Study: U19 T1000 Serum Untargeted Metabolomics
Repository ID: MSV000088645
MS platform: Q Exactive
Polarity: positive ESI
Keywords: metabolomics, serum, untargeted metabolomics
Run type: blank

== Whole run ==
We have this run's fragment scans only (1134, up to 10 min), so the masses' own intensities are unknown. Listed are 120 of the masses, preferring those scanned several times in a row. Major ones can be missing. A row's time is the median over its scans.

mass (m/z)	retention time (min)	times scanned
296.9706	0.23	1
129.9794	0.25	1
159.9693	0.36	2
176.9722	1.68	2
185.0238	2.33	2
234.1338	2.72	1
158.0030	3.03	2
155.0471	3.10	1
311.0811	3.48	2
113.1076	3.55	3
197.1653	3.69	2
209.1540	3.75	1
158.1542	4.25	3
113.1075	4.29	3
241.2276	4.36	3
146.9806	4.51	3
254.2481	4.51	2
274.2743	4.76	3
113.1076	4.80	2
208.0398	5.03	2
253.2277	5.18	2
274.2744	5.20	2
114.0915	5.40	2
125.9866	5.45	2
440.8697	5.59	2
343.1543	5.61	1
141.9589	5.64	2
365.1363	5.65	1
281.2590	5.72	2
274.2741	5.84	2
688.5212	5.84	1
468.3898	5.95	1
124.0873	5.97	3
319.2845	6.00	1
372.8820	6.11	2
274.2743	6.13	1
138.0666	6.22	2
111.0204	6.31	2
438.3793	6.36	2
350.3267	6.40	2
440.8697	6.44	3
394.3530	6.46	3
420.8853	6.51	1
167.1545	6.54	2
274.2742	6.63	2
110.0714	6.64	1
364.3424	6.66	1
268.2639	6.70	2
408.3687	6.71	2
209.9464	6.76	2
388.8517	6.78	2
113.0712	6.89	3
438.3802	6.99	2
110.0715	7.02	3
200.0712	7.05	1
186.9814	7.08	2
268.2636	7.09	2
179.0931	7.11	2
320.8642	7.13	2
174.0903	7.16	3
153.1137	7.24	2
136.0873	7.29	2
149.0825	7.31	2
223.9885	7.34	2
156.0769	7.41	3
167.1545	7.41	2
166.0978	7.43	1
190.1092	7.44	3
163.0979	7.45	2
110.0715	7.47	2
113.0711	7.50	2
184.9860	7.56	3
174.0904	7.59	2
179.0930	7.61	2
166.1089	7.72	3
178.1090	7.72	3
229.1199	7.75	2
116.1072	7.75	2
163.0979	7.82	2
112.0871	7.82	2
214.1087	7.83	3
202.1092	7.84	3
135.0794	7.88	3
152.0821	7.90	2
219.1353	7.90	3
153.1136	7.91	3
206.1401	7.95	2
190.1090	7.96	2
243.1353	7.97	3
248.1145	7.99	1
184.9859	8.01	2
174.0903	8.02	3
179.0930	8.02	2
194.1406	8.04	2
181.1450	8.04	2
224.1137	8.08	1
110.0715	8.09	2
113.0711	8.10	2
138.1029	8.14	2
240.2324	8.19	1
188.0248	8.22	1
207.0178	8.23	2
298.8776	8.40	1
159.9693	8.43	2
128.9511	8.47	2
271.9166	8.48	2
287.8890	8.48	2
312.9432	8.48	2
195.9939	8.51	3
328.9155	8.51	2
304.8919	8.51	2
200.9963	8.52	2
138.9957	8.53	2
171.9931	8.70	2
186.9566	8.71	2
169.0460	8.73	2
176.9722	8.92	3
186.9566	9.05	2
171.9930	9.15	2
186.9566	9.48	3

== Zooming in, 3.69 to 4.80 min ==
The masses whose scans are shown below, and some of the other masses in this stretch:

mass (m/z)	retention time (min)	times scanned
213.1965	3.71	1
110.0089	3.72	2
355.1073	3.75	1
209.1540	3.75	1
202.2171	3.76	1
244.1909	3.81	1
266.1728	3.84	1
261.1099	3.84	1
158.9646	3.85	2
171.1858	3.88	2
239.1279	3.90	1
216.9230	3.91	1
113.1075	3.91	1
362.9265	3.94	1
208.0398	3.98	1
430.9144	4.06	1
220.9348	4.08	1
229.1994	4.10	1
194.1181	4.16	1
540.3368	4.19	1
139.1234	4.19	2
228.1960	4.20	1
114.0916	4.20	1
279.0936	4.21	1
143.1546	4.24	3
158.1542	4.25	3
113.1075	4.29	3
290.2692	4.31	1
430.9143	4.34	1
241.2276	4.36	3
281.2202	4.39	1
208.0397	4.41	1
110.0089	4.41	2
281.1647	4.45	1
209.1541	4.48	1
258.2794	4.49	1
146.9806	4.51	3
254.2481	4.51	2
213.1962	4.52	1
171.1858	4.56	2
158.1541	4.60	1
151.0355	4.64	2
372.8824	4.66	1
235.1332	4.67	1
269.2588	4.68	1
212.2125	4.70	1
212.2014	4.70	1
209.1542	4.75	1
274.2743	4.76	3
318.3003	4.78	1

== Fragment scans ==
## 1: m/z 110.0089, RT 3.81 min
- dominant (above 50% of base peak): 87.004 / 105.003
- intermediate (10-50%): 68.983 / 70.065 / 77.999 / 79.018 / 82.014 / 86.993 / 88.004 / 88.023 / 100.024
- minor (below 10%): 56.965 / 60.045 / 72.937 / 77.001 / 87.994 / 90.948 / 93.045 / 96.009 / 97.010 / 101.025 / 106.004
Likely magnesium adduct ion: MgC3H4NO2+. Estimated probability 0.94.

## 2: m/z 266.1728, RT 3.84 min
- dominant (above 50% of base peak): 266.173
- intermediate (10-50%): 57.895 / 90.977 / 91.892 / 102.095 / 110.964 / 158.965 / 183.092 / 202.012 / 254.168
Ion formula C13H25NNaO3+; adduct and structure open. Another ion of the same compound would help confirm this. Much of the strong signal is not assigned to this ion.

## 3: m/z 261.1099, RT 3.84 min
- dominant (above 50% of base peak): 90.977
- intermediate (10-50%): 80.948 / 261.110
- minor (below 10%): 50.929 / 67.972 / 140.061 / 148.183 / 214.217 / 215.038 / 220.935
Ion formula C13H18NaO4+; adduct and structure open. Another ion of the same compound would help confirm this. Much of the strong signal is not assigned to this ion.

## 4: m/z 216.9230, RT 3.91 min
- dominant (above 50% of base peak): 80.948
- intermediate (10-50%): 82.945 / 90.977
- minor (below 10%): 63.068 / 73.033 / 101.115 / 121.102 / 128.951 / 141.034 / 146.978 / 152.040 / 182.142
Likely salt cluster ion: C2O2ClF3Na3+. Estimated probability 0.97.

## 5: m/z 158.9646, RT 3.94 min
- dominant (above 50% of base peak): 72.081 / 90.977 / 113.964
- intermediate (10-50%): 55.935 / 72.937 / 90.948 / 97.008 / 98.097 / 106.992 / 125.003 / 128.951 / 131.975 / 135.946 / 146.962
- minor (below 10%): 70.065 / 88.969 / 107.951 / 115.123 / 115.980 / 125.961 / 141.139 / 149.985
Reads as salt cluster ion. This scan alone may not settle the call. Estimated probability 0.78.

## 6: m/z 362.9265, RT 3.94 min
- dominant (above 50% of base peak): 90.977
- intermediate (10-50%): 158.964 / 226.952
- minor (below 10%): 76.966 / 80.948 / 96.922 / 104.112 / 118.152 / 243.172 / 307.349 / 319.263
Reads as salt cluster ion. Estimated probability 0.94.

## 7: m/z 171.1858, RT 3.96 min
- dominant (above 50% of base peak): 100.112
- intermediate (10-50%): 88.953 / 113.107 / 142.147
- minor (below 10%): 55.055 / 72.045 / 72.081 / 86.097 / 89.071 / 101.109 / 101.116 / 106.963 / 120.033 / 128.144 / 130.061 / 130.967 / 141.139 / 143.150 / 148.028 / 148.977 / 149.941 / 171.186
Ion C10H23N2+, likely [M+H]+ of C10H22N2; structure open. Estimated probability 0.89.
Structure candidates for C10H22N2 [M+H]+, most likely first:
- N,N,N',N'-tetraethylethene-1,2-diamine, CCN(C=CN(CC)CC)CC (0.17)
- something else (0.83)
Fragment ions:
- 171.186 = C10H23N2+ (precursor)
- 113.107 = C6H13N2+ (loss of C4H10)
- 100.112 = C6H14N+ (loss of C4H9N)
- 86.097 = C5H12N+ (loss of C5H11N)
- 72.081 = C4H10N+ (loss of C6H13N)

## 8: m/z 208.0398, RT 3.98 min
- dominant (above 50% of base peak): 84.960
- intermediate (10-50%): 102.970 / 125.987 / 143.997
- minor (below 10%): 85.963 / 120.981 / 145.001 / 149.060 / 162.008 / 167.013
Likely calcium adduct ion: CaC7H10N3O2+. Estimated probability 0.80.

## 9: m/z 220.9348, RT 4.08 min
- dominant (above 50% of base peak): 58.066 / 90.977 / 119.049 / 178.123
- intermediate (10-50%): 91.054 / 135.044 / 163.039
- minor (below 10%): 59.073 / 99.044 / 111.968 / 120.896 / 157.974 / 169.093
Reads as inorganic or metal-containing ion. This scan alone may not settle the call. Estimated probability 0.78.

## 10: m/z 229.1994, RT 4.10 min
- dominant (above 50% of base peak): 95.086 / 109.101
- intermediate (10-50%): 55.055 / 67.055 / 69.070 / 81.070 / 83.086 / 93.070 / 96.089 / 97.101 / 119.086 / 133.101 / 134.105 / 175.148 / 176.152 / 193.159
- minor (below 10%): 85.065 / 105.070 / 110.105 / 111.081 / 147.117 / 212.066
Ion formula C13H26NO2+; adduct and structure open. The selected precursor is its M+1 isotope peak. Estimated probability 0.98.

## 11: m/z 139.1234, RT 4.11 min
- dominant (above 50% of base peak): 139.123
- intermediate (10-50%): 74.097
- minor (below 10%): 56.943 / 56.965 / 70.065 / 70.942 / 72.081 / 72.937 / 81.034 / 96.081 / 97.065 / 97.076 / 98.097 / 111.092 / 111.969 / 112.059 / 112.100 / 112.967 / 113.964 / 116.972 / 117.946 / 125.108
Ion formula probably C8H15N2+. This scan alone may not settle the call. Estimated probability 0.72.
Fragment ions:
- 139.123 = C8H15N2+ (precursor)
- 125.108 = C7H13N2+ (loss of CH2)
- 111.092 = C6H11N2+ (loss of C2H4)
- 98.097 = C6H12N+ (loss of C2H3N)
- 97.076 = C5H9N2+ (loss of C3H6)
- 96.081 = C6H10N+ (loss of C2H5N)
- 74.097 = C4H12N+ (loss of C4H3N)
- 72.081 = C4H10N+ (loss of C4H5N)
- 70.065 = C4H8N+ (loss of C4H7N)

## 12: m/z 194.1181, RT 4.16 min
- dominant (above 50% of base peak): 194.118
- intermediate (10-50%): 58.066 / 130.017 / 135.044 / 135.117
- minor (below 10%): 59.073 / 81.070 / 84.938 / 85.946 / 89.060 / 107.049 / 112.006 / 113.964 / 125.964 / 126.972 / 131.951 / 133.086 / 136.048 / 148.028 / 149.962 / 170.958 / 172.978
Ion formula probably C11H16NO2+. Estimated probability 0.62.
Structure candidates, most likely first:
- (3-carboxyphenyl)methyl-trimethylazanium, C[N+](C)(C)Cc1cccc(C(=O)O)c1 as [M]+ (0.34)
- (4-carboxyphenyl)methyl-trimethylazanium, C[N+](C)(C)Cc1ccc(C(=O)O)cc1 as [M]+ (0.12)
- 1,3-Benzodioxolylbutanamine, CCC(N)Cc1ccc2c(c1)OCO2 as [M+H]+ (0.05)
- something else (0.49)
Fragment ions:
- 194.118 = C11H16NO2+ (precursor)
- 135.117 = C10H15+ (loss of CHNO2)
- 135.044 = C8H7O2+ (loss of C3H9N)
- 107.049 = C7H7O+ (loss of C4H9NO)
- 81.070 = C6H9+
- 58.066 = C3H8N+

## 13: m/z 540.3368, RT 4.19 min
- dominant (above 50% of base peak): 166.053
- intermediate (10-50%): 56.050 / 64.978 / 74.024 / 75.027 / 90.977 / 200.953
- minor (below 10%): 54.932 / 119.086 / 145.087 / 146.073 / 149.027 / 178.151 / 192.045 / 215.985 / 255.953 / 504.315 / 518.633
Ion formula probably C29H50NO6S+. Estimated probability 0.81.
Structure candidates for C29H49NO6S [M+H]+, most likely first:
- CC(CCC(=O)N1CCCC1CS(=O)(=O)O)C1CCC2C3CCC4CC(O)CCC4(C)C3CC(O)C12C (0.12)
- CC(CCC(=O)N1CCCC(S(=O)(=O)O)C1)C1CCC2C3CCC4CC(O)CCC4(C)C3CC(O)C12C (0.06)
- CC(CCC(=O)N1CCCC1CS(=O)(=O)O)C1CCC2C3C(O)CC4CC(O)CCC4(C)C3CCC12C (0.04)
- CC(CCC(=O)N1CCC(S(=O)(=O)O)CC1)C1CCC2C3CCC4CC(O)CCC4(C)C3CC(O)C12C (0.04)
- something else (0.74)
Fragment ions:
- 504.315 = C29H46NO4S+ (loss of 2 H2O)
- 166.053 = C5H12NO3S+
- 149.027 = C5H9O3S+
- 145.087 = C7H13O3+
- 119.086 = C9H11+
- 74.024 = C2H4NO2+
- 56.050 = C3H6N+

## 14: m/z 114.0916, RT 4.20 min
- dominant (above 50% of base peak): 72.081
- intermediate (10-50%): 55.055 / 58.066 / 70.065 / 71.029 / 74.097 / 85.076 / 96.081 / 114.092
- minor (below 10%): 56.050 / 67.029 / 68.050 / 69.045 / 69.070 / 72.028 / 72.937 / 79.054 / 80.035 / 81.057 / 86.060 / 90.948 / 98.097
Ion C6H12NO+, likely [M+H]+ of C6H11NO; structure open. Estimated probability 0.87.
Structure candidates for C6H11NO [M+H]+, most likely first:
- 3-iminohexan-2-one, CCCC(=N)C(C)=O (0.08)
- 2-Acetylpyrrolidine, CC(=O)C1CCCN1 (0.05)
- 5-iminohexan-2-one, CC(=N)CCC(C)=O (0.03)
- something else (0.84)
Fragment ions:
- 114.092 = C6H12NO+ (precursor)
- 96.081 = C6H10N+ (loss of H2O)
- 72.081 = C4H10N+ (loss of C2H2O)
- 70.065 = C4H8N+ (loss of C2H4O)
- 58.066 = C3H8N+ (loss of C3H4O)
- 55.055 = C4H7+ (loss of C2H5NO)

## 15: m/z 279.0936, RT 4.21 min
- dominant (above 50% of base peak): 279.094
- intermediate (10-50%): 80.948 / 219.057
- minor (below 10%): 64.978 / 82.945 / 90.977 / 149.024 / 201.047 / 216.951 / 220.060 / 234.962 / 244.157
Ion formula probably C18H16OP+. This scan alone may not settle the call.

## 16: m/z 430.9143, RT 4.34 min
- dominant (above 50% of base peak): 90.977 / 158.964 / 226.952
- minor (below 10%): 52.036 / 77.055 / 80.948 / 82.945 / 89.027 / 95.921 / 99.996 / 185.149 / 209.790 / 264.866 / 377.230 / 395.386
Reads as salt cluster ion. Estimated probability 0.84.

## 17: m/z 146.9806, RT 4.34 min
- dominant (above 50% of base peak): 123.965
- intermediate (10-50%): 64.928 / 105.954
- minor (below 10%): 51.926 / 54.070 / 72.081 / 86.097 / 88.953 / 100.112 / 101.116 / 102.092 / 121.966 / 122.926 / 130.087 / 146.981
Reads as inorganic or metal-containing ion. Estimated probability 0.80.

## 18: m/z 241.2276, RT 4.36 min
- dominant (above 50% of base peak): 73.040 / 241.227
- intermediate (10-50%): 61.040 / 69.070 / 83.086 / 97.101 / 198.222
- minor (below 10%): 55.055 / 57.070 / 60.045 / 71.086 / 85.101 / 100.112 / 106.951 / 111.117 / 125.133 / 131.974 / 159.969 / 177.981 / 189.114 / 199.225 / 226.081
Ion C14H29N2O+, likely [M+H]+ of C14H28N2O; structure open. Estimated probability 0.89.
Structure candidates for C14H28N2O [M+H]+, most likely first:
- 5,5-dipentyl-1,3-diazinan-2-one, CCCCCC1(CCCCC)CNC(=O)NC1 (0.08)
- 4-undecylimidazolidin-2-one, CCCCCCCCCCCC1CNC(=O)N1 (0.08)
- something else (0.84)
Fragment ions:
- 241.227 = C14H29N2O+ (precursor)
- 198.222 = C13H28N+ (loss of HNCO)
- 100.112 = C6H14N+
- 97.101 = C7H13+
- 83.086 = C6H11+
- 73.040 = C2H5N2O+
- 69.070 = C5H9+
- 57.070 = C4H9+
- 55.055 = C4H7+

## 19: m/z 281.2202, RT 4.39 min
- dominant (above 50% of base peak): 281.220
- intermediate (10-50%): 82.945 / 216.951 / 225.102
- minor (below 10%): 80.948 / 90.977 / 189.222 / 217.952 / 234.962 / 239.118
Ion formula C14H30N2NaO2+; adduct and structure open. Another ion of the same compound would help confirm this.

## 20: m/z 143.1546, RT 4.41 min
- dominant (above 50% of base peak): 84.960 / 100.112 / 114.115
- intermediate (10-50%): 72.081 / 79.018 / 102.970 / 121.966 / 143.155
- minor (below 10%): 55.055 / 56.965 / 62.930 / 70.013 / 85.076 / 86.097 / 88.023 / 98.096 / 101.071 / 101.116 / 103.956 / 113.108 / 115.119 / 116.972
Ion C8H19N2+, likely [M+H]+ of C8H18N2; structure open. Estimated probability 0.75.
Fragment ions:
- 143.155 = C8H19N2+ (precursor)
- 100.112 = C6H14N+ (loss of C2H5N)
- 98.096 = C6H12N+ (loss of C2H7N)
- 85.076 = C4H9N2+ (loss of C4H10)
- 72.081 = C4H10N+ (loss of C4H9N)

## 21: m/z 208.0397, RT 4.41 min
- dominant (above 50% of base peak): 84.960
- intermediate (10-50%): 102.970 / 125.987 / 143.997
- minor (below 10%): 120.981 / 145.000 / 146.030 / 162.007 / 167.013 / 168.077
Likely calcium adduct ion: CaC7H10N3O2+. Estimated probability 0.80.

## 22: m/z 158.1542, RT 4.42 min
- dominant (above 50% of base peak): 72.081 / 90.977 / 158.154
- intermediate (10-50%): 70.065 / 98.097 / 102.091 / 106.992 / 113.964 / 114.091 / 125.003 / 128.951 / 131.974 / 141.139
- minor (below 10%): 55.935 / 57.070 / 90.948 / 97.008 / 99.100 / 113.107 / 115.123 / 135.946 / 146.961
Ion C9H20NO+, likely [M+H]+ of C9H19NO; structure open.

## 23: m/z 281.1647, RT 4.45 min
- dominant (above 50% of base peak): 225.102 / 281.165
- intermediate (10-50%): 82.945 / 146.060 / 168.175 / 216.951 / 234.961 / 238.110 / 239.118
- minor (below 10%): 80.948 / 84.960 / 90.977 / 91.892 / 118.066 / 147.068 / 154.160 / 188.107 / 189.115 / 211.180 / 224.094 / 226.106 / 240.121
Ion formula probably C18H21N2O+. Estimated probability 0.73.
Fragment ions:
- 281.165 = C18H21N2O+ (precursor)
- 239.118 = C15H15N2O+ (loss of C3H6)
- 238.110 = C15H14N2O+•
- 225.102 = C14H13N2O+ (loss of C4H8)
- 224.094 = C14H12N2O+•
- 189.115 = C12H15NO+•
- 188.107 = C12H14NO+ (loss of C6H7N)
- 147.068 = C9H9NO+•
- 146.060 = C9H8NO+
- 118.066 = C8H8N+

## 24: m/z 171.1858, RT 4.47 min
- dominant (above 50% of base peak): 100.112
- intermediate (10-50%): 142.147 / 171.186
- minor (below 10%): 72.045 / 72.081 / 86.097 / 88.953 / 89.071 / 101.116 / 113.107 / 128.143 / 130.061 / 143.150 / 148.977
Ion C10H23N2+, likely [M+H]+ of C10H22N2; structure open. Estimated probability 0.89.
Structure candidates for C10H22N2 [M+H]+, most likely first:
- N,N,N',N'-tetraethylethene-1,2-diamine, CCN(C=CN(CC)CC)CC (0.17)
- something else (0.83)
Fragment ions:
- 171.186 = C10H23N2+ (precursor)
- 128.143 = C8H18N+ (loss of C2H5N)
- 113.107 = C6H13N2+ (loss of C4H10)
- 100.112 = C6H14N+ (loss of C4H9N)
- 86.097 = C5H12N+ (loss of C5H11N)
- 72.081 = C4H10N+ (loss of C6H13N)

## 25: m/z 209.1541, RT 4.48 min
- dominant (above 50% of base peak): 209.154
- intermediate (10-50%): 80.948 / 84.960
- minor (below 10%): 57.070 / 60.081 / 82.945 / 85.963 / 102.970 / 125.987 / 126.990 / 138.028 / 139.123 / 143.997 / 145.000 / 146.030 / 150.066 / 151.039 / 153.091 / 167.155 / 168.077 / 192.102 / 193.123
Ion formula probably C13H21O2+. Another ion of the same compound would help confirm this.

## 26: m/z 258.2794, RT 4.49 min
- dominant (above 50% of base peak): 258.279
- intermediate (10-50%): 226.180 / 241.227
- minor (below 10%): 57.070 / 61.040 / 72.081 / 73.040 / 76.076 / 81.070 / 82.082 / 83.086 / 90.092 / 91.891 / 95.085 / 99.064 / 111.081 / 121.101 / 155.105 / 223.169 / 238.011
Ion formula probably C16H36NO+. This scan alone may not settle the call.

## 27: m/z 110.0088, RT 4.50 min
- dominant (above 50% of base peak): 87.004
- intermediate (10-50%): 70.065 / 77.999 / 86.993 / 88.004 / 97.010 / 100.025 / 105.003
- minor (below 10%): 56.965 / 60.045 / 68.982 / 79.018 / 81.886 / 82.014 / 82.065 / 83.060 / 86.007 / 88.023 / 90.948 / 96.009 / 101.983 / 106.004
Likely magnesium adduct ion: MgC3H4NO2+. Estimated probability 0.94.

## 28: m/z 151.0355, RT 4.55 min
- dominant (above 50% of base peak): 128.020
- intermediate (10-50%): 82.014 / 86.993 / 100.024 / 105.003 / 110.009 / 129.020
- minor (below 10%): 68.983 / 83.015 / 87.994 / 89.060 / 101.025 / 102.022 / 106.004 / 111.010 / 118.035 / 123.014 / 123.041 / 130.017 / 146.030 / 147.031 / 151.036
Likely magnesium adduct ion: MgC5H7N2O2+. Estimated probability 0.79.

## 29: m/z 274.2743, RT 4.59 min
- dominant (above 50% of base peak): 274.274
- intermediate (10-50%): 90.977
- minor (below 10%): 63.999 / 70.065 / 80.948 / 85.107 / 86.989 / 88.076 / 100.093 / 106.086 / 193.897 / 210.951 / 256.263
Ion formula C16H36NO2+; adduct and structure open.

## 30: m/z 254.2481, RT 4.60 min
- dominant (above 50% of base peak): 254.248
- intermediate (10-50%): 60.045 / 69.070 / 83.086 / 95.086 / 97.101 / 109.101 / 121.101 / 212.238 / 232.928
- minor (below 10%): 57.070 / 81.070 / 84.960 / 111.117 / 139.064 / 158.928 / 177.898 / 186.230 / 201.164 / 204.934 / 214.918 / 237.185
Ion C16H32NO+, likely [M+H]+ of C16H31NO; structure open. Estimated probability 0.84.
Structure candidates for C16H31NO [M+H]+, most likely first:
- N-[(E)-tetradec-2-enyl]acetamide, CCCCCCCCCCCC=CCNC(C)=O (0.21)
- something else (0.79)
Fragment ions:
- 254.248 = C16H32NO+ (precursor)
- 212.238 = C14H30N+ (loss of C2H2O)
- 121.101 = C9H13+
- 111.117 = C8H15+
- 109.101 = C8H13+
- 97.101 = C7H13+
- 95.086 = C7H11+
- 83.086 = C6H11+
- 81.070 = C6H9+
- 69.070 = C5H9+
- 60.045 = C2H6NO+
- 57.070 = C4H9+

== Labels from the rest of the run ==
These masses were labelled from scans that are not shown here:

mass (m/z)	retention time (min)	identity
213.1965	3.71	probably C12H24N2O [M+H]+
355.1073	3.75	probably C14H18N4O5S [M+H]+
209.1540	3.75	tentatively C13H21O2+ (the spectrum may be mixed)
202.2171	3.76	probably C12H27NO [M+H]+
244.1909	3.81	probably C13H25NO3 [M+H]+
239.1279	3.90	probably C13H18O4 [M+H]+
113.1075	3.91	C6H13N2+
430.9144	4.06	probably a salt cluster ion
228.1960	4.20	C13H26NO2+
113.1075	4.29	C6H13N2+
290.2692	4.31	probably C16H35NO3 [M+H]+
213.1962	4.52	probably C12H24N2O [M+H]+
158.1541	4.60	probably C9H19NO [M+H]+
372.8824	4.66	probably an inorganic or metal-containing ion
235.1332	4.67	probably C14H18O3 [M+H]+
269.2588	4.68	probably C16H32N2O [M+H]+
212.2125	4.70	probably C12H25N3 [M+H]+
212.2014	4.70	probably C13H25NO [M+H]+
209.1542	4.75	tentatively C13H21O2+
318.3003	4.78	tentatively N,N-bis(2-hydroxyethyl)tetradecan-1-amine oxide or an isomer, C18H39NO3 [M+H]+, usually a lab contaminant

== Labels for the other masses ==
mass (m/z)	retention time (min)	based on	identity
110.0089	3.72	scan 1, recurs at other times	probably a magnesium adduct ion (perhaps background, or a peak's tail)
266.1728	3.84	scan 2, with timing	probably [M+Na]+ of the molecule that gives 244.1909 (C13H25NO3)
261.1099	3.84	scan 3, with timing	probably [M+Na]+ of the molecule that gives 239.1279 (C13H18O4)
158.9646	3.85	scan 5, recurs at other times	probably a salt cluster ion (perhaps background, or a peak's tail)
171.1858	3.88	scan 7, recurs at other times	probably C10H22N2 [M+H]+ (perhaps background, or a peak's tail)
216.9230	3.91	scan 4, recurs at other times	probably a salt cluster ion (perhaps background, or a peak's tail)
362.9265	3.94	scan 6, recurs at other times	probably a salt cluster ion (perhaps background, or a peak's tail)
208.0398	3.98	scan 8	probably a calcium adduct ion
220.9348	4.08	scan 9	probably an inorganic or metal-containing ion
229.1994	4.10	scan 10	perhaps an isotope peak of C13H26NO2+
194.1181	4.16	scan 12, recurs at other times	tentatively C11H16NO2+ (perhaps background, or a peak's tail)
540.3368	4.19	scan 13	tentatively C29H50NO6S+
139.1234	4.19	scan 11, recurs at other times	tentatively C8H15N2+ (perhaps background, or a peak's tail)
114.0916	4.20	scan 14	probably C6H11NO [M+H]+
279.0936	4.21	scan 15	tentatively C18H16OP+
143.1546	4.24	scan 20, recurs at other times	probably C8H18N2 [M+H]+ (perhaps background, or a peak's tail)
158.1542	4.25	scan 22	probably C9H19NO [M+H]+
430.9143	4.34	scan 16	probably a salt cluster ion
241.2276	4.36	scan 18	probably C14H28N2O [M+H]+
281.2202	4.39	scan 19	probably C14H30N2NaO2+
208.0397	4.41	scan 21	probably a calcium adduct ion
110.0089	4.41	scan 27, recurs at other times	probably a magnesium adduct ion (perhaps background, or a peak's tail)
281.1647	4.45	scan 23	tentatively C18H21N2O+
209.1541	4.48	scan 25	tentatively C13H21O2+
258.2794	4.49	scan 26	tentatively C16H36NO+
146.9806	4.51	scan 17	probably an inorganic or metal-containing ion
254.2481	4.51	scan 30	probably C16H31NO [M+H]+
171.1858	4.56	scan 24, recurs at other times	probably C10H22N2 [M+H]+ (perhaps background, or a peak's tail)
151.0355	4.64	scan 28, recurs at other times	probably a magnesium adduct ion (perhaps background, or a peak's tail)
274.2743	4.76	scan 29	probably C16H36NO2+

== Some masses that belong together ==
- At 3.81 min, 2 masses probably come from one molecule, C13H25NO3: 244.1909 [M+H]+ and 266.1728 [M+Na]+.
- At 3.90 min, 2 masses probably come from one molecule, C13H18O4: 239.1279 [M+H]+ and 261.1099 [M+Na]+.